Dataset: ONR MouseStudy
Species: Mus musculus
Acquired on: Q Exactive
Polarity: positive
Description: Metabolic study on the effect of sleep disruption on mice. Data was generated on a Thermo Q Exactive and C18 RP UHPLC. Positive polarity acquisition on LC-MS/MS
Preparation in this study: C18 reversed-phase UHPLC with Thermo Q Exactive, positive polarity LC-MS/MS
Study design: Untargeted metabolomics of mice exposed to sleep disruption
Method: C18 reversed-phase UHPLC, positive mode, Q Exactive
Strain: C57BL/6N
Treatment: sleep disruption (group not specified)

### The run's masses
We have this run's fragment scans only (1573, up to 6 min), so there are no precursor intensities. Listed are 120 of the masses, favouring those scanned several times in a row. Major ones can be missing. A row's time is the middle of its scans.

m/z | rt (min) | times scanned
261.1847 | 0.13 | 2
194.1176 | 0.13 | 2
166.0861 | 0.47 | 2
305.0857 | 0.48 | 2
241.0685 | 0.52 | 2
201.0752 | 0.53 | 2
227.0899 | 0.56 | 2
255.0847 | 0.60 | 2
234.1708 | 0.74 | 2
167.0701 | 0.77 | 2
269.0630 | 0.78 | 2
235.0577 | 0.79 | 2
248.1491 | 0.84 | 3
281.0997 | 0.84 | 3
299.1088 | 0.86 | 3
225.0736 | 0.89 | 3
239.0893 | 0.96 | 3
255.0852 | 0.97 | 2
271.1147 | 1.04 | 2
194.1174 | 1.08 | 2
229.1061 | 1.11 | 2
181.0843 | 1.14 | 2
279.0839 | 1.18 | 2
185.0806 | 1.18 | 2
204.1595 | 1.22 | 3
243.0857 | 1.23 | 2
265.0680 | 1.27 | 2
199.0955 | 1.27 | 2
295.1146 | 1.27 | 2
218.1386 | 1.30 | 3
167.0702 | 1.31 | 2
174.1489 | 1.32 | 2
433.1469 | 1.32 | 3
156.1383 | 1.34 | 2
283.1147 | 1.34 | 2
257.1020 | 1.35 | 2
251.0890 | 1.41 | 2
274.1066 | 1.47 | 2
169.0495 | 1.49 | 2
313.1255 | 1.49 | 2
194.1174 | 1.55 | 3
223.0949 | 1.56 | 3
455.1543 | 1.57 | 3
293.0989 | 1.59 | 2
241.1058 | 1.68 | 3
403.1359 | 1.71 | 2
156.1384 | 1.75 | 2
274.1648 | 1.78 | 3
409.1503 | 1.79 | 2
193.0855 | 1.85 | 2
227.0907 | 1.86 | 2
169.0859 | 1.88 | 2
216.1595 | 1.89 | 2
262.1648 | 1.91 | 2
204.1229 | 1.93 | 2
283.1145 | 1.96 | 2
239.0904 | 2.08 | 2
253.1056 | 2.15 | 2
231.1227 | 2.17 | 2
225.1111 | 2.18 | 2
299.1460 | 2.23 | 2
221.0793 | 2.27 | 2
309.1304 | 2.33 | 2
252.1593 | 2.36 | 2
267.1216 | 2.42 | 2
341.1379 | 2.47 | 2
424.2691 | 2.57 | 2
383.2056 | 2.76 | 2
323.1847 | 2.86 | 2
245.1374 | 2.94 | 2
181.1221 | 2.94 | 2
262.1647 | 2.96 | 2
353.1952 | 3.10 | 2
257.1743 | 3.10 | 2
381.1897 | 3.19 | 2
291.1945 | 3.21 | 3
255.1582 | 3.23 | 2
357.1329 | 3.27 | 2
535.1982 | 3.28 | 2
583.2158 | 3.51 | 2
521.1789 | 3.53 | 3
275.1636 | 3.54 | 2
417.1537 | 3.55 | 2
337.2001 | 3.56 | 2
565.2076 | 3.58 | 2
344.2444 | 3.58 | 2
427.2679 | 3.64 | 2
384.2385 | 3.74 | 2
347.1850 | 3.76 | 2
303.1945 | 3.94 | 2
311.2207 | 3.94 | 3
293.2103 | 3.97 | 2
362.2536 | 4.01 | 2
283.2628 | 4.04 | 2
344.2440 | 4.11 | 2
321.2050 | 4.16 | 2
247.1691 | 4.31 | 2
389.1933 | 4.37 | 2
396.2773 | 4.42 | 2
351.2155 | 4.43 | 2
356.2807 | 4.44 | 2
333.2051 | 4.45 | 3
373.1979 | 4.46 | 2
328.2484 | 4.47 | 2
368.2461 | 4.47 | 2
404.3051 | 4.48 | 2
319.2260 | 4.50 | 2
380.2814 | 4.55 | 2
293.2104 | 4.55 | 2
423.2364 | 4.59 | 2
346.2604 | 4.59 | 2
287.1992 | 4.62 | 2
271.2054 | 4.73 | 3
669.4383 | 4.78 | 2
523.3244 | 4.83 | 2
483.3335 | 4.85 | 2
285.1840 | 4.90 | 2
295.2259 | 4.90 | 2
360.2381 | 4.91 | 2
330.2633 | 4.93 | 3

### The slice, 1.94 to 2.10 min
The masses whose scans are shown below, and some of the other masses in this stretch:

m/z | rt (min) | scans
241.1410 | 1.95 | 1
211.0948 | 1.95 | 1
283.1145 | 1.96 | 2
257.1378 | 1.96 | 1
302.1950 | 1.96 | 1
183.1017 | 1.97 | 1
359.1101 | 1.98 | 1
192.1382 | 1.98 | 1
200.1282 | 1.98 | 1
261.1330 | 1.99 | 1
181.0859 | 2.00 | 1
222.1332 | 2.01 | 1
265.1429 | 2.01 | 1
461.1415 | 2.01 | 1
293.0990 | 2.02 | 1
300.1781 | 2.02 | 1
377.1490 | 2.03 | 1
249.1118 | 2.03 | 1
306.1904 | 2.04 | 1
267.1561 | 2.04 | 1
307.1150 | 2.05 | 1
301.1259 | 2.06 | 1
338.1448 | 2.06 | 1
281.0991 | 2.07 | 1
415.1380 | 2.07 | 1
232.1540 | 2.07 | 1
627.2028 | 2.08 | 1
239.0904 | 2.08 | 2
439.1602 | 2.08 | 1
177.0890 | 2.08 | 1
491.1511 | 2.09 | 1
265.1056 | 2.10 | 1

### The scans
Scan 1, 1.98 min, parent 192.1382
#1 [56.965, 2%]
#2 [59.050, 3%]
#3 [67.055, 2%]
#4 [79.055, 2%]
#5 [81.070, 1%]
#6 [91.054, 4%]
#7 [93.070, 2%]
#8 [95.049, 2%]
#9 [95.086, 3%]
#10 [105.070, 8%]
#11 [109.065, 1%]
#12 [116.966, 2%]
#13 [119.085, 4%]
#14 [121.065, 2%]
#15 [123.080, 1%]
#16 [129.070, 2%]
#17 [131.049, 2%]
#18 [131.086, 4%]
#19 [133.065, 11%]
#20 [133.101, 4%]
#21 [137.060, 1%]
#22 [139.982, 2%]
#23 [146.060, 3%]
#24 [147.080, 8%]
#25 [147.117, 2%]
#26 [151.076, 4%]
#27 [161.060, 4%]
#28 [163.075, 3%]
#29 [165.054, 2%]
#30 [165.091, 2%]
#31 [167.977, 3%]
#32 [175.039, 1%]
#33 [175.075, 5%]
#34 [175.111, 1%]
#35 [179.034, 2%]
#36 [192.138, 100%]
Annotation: Likely formula C12H17NO ([M+H]+, ion C12H18NO+).
Candidates for C12H17NO [M+H]+, with the chance of each: CC(N)C1c2occc2CCC12CC2 6%; NCCC1c2occc2CCC12CC2 4%; not listed 90%
Fragment ions: 192.138 precursor; 175.111 C12H15O+ loss of NH3; 147.117 C11H15+ loss of CH3NO; 147.080 C10H11O+ loss of C2H7N; 133.065 C9H9O+ loss of C3H9N; 131.086 C10H11+ loss of C2H7NO; 129.070 C10H9+; 123.080 C8H11O+ loss of C4H7N; 121.065 C8H9O+ loss of C4H9N; 119.085 C9H11+ loss of C3H7NO; 109.065 C7H9O+ loss of C5H9N; 105.070 C8H9+ loss of C4H9NO; 95.086 C7H11+ loss of C5H7NO; 95.049 C6H7O+ loss of C6H11N; 93.070 C7H9+ loss of C5H9NO; 91.054 C7H7+; 81.070 C6H9+; 79.055 C6H7+; 67.055 C5H7+; 59.050 C3H7O+

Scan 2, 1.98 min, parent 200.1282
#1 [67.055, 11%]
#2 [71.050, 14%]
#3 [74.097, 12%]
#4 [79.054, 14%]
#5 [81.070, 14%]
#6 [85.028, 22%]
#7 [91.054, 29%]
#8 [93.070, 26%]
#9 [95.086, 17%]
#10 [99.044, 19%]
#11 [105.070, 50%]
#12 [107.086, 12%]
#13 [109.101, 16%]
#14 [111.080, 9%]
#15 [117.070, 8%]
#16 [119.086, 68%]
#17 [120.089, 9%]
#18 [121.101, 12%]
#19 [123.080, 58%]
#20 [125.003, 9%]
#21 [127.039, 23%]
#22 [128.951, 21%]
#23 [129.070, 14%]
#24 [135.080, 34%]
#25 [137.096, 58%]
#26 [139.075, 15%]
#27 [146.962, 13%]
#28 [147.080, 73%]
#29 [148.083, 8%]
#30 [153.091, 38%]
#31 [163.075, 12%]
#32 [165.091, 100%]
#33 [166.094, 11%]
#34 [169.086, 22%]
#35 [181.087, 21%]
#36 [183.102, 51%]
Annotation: Likely formula C10H14O3 ([M+NH4]+, ion C10H18NO3+).
Fragment ions: 183.102 C10H15O3+ loss of NH3; 169.086 C9H13O3+ loss of CH5N; 165.091 C10H13O2+ loss of H2O + NH3; 153.091 C9H13O2+ loss of CH5NO; 147.080 C10H11O+ loss of 2 H2O + NH3; 139.075 C8H11O2+ loss of C2H7NO; 137.096 C9H13O+ loss of CH5NO2; 135.080 C9H11O+; 129.070 C10H9+; 127.039 C6H7O3+ loss of C4H11N; 123.080 C8H11O+ loss of C2H7NO2; 119.086 C9H11+; 117.070 C9H9+; 111.080 C7H11O+ loss of C3H7NO2; 109.101 C8H13+ loss of C2H5NO3; 107.086 C8H11+ loss of C2H7NO3; 105.070 C8H9+; 99.044 C5H7O2+; 95.086 C7H11+; 93.070 C7H9+; 91.054 C7H7+; 85.028 C4H5O2+; 81.070 C6H9+; 79.054 C6H7+; 71.050 C4H7O+; 67.055 C5H7+

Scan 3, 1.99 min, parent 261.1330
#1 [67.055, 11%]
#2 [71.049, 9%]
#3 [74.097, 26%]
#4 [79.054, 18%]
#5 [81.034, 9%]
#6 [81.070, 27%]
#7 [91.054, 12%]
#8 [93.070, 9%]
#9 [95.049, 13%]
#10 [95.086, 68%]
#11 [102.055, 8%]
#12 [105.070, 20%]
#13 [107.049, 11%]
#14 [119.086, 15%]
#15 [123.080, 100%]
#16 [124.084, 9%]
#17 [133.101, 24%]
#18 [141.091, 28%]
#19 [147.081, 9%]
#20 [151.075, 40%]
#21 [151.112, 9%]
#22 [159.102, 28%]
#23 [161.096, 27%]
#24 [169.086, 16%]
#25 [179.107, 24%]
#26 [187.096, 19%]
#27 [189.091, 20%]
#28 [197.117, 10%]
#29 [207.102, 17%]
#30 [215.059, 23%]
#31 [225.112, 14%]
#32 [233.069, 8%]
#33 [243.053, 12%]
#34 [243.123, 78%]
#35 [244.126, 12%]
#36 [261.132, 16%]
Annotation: Likely formula C12H20O6 ([M+H]+, ion C12H21O6+).
Fragment ions: 261.132 precursor; 243.123 C12H19O5+ loss of H2O; 225.112 C12H17O4+ loss of 2 H2O; 207.102 C12H15O3+ loss of 3 H2O; 197.117 C11H17O3+ loss of CH2O2 + H2O; 189.091 C12H13O2+; 187.096 C9H15O4+ loss of C3H6O2; 179.107 C11H15O2+; 169.086 C9H13O3+ loss of C3H8O3; 161.096 C11H13O+; 159.102 C8H15O3+; 151.112 C10H15O+; 151.075 C9H11O2+; 147.081 C10H11O+; 141.091 C8H13O2+; 123.080 C8H11O+; 119.086 C9H11+; 107.049 C7H7O+; 105.070 C8H9+; 95.086 C7H11+; 95.049 C6H7O+; 93.070 C7H9+; 91.054 C7H7+; 81.070 C6H9+; 81.034 C5H5O+; 79.054 C6H7+; 71.049 C4H7O+; 67.055 C5H7+

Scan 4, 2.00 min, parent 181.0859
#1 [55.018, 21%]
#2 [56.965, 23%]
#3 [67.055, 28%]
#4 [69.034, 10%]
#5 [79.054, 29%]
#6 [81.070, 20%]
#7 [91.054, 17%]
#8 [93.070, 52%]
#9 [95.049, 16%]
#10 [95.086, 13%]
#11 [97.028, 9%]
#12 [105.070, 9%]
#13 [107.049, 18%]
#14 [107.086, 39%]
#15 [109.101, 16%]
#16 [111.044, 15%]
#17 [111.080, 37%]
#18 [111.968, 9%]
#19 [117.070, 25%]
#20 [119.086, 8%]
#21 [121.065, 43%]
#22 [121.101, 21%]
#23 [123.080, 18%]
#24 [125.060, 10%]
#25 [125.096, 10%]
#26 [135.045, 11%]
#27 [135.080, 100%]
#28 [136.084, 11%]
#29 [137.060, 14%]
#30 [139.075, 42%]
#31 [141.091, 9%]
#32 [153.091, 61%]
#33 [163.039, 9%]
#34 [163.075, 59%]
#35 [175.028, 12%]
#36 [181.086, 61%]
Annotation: The ion is C10H13O3+.
Fragment ions: 181.086 precursor; 163.075 C10H11O2+ loss of H2O; 153.091 C9H13O2+ loss of CO; 139.075 C8H11O2+ loss of C2H2O; 137.060 C8H9O2+ loss of C2H4O; 135.080 C9H11O+ loss of CH2O2; 135.045 C8H7O2+ loss of C2H6O; 125.096 C8H13O+ loss of C2O2; 125.060 C7H9O2+ loss of C3H4O; 123.080 C8H11O+ loss of C2H2O2; 121.065 C8H9O+ loss of C2H4O2; 119.086 C9H11+ loss of CH2O3; 117.070 C9H9+ loss of CH2O2 + H2O; 111.080 C7H11O+ loss of C3H2O2; 111.044 C6H7O2+ loss of C4H6O; 109.101 C8H13+ loss of C2O3; 107.086 C8H11+ loss of C2H2O3; 107.049 C7H7O+ loss of C3H6O2; 105.070 C8H9+ loss of C2H4O3; 97.028 C5H5O2+ loss of C5H8O; 95.086 C7H11+ loss of C3H2O3; 95.049 C6H7O+ loss of C4H6O2; 93.070 C7H9+ loss of C3H4O3; 91.054 C7H7+ loss of C3H6O3; 81.070 C6H9+; 79.054 C6H7+; 69.034 C4H5O+; 67.055 C5H7+; 55.018 C3H3O+

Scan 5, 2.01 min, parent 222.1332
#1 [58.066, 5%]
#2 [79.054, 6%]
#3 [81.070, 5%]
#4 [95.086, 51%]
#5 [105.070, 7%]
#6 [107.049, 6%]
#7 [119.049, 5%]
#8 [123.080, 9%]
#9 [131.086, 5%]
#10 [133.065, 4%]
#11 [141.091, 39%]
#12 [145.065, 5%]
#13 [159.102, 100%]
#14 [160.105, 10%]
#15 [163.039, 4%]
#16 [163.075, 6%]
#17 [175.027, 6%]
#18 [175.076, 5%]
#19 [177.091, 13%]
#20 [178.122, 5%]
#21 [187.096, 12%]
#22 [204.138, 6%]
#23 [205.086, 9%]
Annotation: Likely formula C9H16O5 ([M+NH4]+, ion C9H20NO5+).
Fragment ions: 187.096 C9H15O4+ loss of H2O + NH3; 159.102 C8H15O3+ loss of CH5NO2; 141.091 C8H13O2+; 133.065 C9H9O+; 123.080 C8H11O+; 119.049 C8H7O+; 107.049 C7H7O+; 105.070 C8H9+; 95.086 C7H11+; 81.070 C6H9+; 79.054 C6H7+

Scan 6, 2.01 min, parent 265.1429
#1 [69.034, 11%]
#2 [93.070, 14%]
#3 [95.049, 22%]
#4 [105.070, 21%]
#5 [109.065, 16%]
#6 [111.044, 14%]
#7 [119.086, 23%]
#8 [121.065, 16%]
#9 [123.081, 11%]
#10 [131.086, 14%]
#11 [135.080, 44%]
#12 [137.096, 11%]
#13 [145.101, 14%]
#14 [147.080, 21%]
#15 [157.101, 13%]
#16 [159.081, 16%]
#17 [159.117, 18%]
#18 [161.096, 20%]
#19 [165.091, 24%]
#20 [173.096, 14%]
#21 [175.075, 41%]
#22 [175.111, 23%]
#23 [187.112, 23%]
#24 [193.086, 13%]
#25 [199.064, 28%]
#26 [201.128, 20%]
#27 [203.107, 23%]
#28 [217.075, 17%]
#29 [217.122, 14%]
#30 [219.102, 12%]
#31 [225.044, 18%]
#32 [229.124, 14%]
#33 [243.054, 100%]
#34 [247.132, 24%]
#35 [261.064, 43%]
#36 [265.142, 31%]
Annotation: The ion is C15H21O4+. A better scan would help confirm this.
Fragment ions: 265.142 precursor; 247.132 C15H19O3+ loss of H2O; 229.124 C15H17O2+ loss of 2 H2O; 219.102 C13H15O3+ loss of C2H6O; 217.122 C14H17O2+ loss of CH4O2; 203.107 C13H15O2+ loss of C2H6O2; 201.128 C14H17O+ loss of CH2O2 + H2O; 193.086 C11H13O3+ loss of C4H8O; 187.112 C13H15O+ loss of C2H6O3; 175.111 C12H15O+ loss of C3H6O3; 175.075 C11H11O2+ loss of C4H10O2; 173.096 C12H13O+ loss of C3H8O3; 165.091 C10H13O2+; 161.096 C11H13O+; 159.117 C12H15+; 159.081 C11H11O+; 157.101 C12H13+; 147.080 C10H11O+; 145.101 C11H13+; 137.096 C9H13O+; 135.080 C9H11O+; 131.086 C10H11+; 123.081 C8H11O+; 121.065 C8H9O+; 119.086 C9H11+; 111.044 C6H7O2+; 109.065 C7H9O+; 105.070 C8H9+; 95.049 C6H7O+; 93.070 C7H9+; 69.034 C4H5O+

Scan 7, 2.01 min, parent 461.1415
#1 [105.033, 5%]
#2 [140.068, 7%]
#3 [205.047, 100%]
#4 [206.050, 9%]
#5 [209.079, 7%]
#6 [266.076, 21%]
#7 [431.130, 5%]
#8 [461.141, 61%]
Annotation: Likely formula C21H26O10 ([M+Na]+, ion C21H26NaO10+).
Candidates for C21H26O10 [M+Na]+, with the chance of each: COc1cc(C(=O)C(CO)Oc2c(OC)cc(C(O)C(O)CO)cc2OC)ccc1O (in silico) 23%; not listed 77%
Fragment ions: 461.141 precursor; 431.130 C20H24NaO9+ loss of CH2O; 209.079 C9H14NaO4+; 205.047 C9H10NaO4+; 105.033 C7H5O+

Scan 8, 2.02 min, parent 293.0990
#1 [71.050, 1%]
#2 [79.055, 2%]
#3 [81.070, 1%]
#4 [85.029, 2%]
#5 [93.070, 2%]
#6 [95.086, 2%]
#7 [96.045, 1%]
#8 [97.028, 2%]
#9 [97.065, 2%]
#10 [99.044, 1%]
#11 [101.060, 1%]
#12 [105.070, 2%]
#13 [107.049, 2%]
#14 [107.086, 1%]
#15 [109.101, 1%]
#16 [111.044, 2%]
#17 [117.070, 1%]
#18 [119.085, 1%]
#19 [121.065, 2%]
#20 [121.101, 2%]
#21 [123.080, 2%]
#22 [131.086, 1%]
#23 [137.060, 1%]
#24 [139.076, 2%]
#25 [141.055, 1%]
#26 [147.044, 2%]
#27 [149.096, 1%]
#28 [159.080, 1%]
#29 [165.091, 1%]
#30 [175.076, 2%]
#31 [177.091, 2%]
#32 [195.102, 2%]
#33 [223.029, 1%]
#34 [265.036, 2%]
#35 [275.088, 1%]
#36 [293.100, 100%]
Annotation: The ion is C13H18NaO6+. This ion alone may not settle the call.
Fragment ions: 293.100 precursor; 275.088 C13H16NaO5+ loss of H2O; 195.102 C11H15O3+ loss of C2H3NaO3; 177.091 C11H13O2+; 175.076 C11H11O2+; 165.091 C10H13O2+; 159.080 C11H11O+; 149.096 C10H13O+; 147.044 C9H7O2+; 141.055 C7H9O3+; 139.076 C8H11O2+; 137.060 C8H9O2+; 131.086 C10H11+; 123.080 C8H11O+; 121.065 C8H9O+; 119.085 C9H11+; 117.070 C9H9+; 111.044 C6H7O2+; 109.101 C8H13+; 107.086 C8H11+; 107.049 C7H7O+; 105.070 C8H9+; 101.060 C5H9O2+; 99.044 C5H7O2+; 97.065 C6H9O+; 97.028 C5H5O2+; 95.086 C7H11+; 93.070 C7H9+; 85.029 C4H5O2+; 81.070 C6H9+; 79.055 C6H7+; 71.050 C4H7O+

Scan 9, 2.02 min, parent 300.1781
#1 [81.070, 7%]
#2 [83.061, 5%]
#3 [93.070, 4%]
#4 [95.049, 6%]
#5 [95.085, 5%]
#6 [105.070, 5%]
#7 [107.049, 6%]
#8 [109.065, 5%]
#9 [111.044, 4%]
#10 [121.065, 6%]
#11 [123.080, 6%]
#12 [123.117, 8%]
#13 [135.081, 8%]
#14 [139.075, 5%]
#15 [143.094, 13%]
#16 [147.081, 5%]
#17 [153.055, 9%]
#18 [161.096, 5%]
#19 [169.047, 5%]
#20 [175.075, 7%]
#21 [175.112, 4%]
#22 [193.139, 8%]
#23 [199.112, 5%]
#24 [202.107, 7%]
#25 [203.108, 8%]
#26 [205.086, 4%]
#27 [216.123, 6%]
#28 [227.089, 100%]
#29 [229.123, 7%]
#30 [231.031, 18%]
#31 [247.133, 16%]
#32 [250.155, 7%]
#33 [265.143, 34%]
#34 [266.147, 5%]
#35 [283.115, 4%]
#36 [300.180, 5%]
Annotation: Tentative composition C15H26NO5+. A better scan would help confirm this.

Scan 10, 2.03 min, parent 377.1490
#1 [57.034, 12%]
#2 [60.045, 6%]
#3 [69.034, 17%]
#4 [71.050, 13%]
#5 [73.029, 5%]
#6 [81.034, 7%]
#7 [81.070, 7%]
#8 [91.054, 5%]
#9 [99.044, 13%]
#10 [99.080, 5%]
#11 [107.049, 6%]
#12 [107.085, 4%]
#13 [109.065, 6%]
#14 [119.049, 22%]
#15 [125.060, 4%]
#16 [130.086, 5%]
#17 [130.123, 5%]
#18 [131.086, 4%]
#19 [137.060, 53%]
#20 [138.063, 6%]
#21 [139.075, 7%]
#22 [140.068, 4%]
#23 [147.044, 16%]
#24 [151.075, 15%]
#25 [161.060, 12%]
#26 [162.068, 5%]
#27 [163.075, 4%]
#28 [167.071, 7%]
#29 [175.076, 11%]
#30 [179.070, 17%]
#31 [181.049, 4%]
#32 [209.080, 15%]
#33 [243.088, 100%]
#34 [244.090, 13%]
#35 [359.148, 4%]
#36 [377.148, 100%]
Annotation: Small ions: 81.070 C6H9+, 60.045 C2H6NO+, 57.034 C3H5O+. Formula candidates: C22H21N2O4+, score 0.45. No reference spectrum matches.

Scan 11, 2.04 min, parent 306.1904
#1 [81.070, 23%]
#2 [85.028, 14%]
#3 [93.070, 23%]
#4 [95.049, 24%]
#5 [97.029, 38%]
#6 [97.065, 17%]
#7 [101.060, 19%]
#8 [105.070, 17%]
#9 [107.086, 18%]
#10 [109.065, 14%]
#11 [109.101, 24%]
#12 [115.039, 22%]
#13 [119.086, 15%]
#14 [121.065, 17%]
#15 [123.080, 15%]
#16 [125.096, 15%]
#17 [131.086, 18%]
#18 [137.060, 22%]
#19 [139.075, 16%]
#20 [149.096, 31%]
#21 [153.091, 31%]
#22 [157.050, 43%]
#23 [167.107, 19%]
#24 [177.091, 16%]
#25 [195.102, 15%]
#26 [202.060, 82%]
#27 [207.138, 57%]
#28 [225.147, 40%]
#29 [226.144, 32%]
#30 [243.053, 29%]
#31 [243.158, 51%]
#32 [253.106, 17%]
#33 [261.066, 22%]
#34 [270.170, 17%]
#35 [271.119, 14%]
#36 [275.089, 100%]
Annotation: Tentative composition C14H28NO6+. A better scan would help confirm this.
Fragment ions: 270.170 C14H24NO4+ loss of 2 H2O; 243.158 C13H23O4+ loss of CH5NO2; 226.144 C12H20NO3+; 225.147 C13H21O3+; 207.138 C13H19O2+; 195.102 C11H15O3+; 177.091 C11H13O2+; 167.107 C10H15O2+; 157.050 C7H9O4+; 153.091 C9H13O2+; 149.096 C10H13O+; 139.075 C8H11O2+; 137.060 C8H9O2+; 131.086 C10H11+; 125.096 C8H13O+; 123.080 C8H11O+; 121.065 C8H9O+; 119.086 C9H11+; 115.039 C5H7O3+; 109.101 C8H13+; 109.065 C7H9O+; 107.086 C8H11+; 105.070 C8H9+; 101.060 C5H9O2+; 97.065 C6H9O+; 97.029 C5H5O2+; 95.049 C6H7O+; 93.070 C7H9+; 85.028 C4H5O2+; 81.070 C6H9+

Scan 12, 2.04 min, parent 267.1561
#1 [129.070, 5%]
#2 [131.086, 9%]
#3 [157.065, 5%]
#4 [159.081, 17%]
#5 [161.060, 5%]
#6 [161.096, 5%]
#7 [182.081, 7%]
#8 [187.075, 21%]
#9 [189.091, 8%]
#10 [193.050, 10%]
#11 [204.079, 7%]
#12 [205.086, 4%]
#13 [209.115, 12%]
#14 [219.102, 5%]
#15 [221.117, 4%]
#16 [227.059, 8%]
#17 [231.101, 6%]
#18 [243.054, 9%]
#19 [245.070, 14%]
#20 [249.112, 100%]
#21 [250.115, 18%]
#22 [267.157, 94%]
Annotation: No confident formula. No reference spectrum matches.

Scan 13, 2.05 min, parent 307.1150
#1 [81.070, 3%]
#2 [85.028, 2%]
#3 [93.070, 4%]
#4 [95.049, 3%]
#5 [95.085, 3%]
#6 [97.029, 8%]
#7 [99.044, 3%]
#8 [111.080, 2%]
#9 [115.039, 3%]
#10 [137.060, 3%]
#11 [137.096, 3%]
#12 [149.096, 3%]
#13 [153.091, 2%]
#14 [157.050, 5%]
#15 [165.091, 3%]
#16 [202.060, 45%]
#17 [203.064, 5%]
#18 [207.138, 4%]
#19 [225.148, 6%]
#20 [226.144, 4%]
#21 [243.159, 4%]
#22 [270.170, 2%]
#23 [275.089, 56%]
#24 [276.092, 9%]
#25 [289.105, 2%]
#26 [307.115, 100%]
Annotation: Likely formula C14H20O6 ([M+Na]+, ion C14H20NaO6+).
Fragment ions: 307.115 precursor; 289.105 C14H18NaO5+ loss of H2O; 275.089 C13H16NaO5+ loss of CH4O; 165.091 C10H13O2+; 157.050 C7H9O4+; 153.091 C9H13O2+; 149.096 C10H13O+; 137.096 C9H13O+; 137.060 C8H9O2+; 115.039 C5H7O3+; 111.080 C7H11O+; 99.044 C5H7O2+; 97.029 C5H5O2+; 95.085 C7H11+; 95.049 C6H7O+; 93.070 C7H9+; 85.028 C4H5O2+; 81.070 C6H9+

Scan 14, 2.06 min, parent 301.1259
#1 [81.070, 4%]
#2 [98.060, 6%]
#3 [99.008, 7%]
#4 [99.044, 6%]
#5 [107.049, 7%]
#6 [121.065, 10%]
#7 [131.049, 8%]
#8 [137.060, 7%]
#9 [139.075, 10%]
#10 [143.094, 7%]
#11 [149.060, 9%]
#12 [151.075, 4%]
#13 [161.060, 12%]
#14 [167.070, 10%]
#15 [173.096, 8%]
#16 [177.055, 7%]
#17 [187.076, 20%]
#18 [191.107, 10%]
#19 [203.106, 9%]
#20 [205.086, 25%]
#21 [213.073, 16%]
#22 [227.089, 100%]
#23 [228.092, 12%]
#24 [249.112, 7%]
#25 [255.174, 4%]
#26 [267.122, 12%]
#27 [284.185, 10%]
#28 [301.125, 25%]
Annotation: Neutral losses: C6H10O5 to 139.075. Small ions: 99.008 C4H3O3+. No confident formula. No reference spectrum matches.

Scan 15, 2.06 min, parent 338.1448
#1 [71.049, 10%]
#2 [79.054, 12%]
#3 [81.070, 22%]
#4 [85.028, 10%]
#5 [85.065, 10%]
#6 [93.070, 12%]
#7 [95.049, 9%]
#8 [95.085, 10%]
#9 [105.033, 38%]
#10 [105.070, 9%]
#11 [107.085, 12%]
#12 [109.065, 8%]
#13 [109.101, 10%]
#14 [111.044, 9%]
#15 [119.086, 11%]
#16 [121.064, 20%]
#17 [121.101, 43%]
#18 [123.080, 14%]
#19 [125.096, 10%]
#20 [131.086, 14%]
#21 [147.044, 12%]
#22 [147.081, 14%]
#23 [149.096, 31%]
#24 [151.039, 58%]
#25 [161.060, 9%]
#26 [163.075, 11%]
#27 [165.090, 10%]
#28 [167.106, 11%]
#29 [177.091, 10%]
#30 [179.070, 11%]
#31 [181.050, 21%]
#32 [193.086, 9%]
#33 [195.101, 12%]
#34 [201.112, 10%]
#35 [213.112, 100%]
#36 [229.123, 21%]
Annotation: Small ions: 131.086 C10H11+, 119.086 C9H11+, 109.101 C8H13+, 105.070 C8H9+, 95.085 C7H11+, 93.070 C7H9+, 85.028 C4H5O2+, 81.070 C6H9+, 79.054 C6H7+. No confident formula. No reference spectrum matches.

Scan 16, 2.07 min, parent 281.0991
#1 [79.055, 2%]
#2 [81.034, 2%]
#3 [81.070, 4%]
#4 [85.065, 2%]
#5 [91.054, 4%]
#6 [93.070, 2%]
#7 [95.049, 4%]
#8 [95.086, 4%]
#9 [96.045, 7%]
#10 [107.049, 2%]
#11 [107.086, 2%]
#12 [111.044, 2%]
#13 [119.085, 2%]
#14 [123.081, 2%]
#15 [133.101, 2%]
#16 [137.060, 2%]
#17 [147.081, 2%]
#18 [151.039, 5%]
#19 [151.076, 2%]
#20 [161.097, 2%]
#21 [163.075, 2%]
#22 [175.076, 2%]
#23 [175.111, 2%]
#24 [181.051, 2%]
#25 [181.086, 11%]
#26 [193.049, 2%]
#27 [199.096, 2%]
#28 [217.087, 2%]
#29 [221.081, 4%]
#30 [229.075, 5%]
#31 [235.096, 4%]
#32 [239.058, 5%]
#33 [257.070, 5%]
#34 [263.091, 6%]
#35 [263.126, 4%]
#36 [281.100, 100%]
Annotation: The ion is C12H18NaO6+. This ion alone may not settle the call.
Fragment ions: 281.100 precursor; 263.091 C12H16NaO5+ loss of H2O; 221.081 C12H13O4+; 199.096 C10H15O4+ loss of C2H3NaO2; 193.049 C10H9O4+; 181.086 C10H13O3+; 181.051 C9H9O4+; 175.111 C10H16NaO+; 175.076 C11H11O2+; 163.075 C10H11O2+; 161.097 C11H13O+; 151.076 C9H11O2+; 151.039 C8H7O3+; 147.081 C10H11O+; 137.060 C8H9O2+; 123.081 C8H11O+; 119.085 C9H11+; 111.044 C6H7O2+; 107.086 C8H11+; 107.049 C7H7O+; 95.086 C7H11+; 95.049 C6H7O+; 93.070 C7H9+; 91.054 C7H7+; 85.065 C5H9O+; 81.070 C6H9+; 81.034 C5H5O+; 79.055 C6H7+

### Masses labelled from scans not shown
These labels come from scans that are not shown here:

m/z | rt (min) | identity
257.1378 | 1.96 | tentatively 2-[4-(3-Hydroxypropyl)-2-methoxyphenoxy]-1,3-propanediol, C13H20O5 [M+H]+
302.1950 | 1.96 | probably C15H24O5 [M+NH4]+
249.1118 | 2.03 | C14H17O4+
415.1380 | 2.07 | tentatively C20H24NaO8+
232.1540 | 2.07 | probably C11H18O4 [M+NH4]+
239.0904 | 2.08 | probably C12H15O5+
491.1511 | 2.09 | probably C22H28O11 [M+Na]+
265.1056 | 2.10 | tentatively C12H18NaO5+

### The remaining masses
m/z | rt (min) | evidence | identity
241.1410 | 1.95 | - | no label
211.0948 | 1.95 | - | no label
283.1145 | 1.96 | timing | probably [M+Na]+ of the molecule that gives 261.1330 (C12H20O6)
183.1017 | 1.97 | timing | probably [M+H]+ of the molecule that gives 200.1282 (C10H14O3)
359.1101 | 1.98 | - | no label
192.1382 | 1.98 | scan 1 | probably C12H17NO [M+H]+
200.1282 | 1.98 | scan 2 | probably C10H14O3 [M+NH4]+
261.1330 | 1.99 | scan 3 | probably C12H20O6 [M+H]+
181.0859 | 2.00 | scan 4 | C10H13O3+
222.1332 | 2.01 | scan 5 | probably C9H16O5 [M+NH4]+
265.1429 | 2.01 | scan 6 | probably C15H21O4+
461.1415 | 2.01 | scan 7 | probably C21H26O10 [M+Na]+
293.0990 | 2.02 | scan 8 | probably C13H18NaO6+
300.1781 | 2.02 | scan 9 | tentatively C15H26NO5+
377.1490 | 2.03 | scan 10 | no label
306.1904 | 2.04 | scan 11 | tentatively C14H28NO6+
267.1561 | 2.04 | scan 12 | no label
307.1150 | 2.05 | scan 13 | probably C14H20O6 [M+Na]+
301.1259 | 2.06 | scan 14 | no label
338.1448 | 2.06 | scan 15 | no label
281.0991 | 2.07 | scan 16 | probably C12H18NaO6+
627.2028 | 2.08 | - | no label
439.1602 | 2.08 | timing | probably [M+H]+ of the molecule that gives 461.1415 (C21H26O10)
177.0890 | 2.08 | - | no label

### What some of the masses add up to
- At 1.98 min, 2 masses probably come from one molecule, C10H14O3: 200.1282 [M+NH4]+ and 183.1017 [M+H]+.
- At 1.99 min, 2 masses probably come from one molecule, C12H20O6: 261.1330 [M+H]+ and 283.1145 [M+Na]+.
- At 2.01 min, 2 masses probably come from one molecule, C21H26O10: 461.1415 [M+Na]+ and 439.1602 [M+H]+.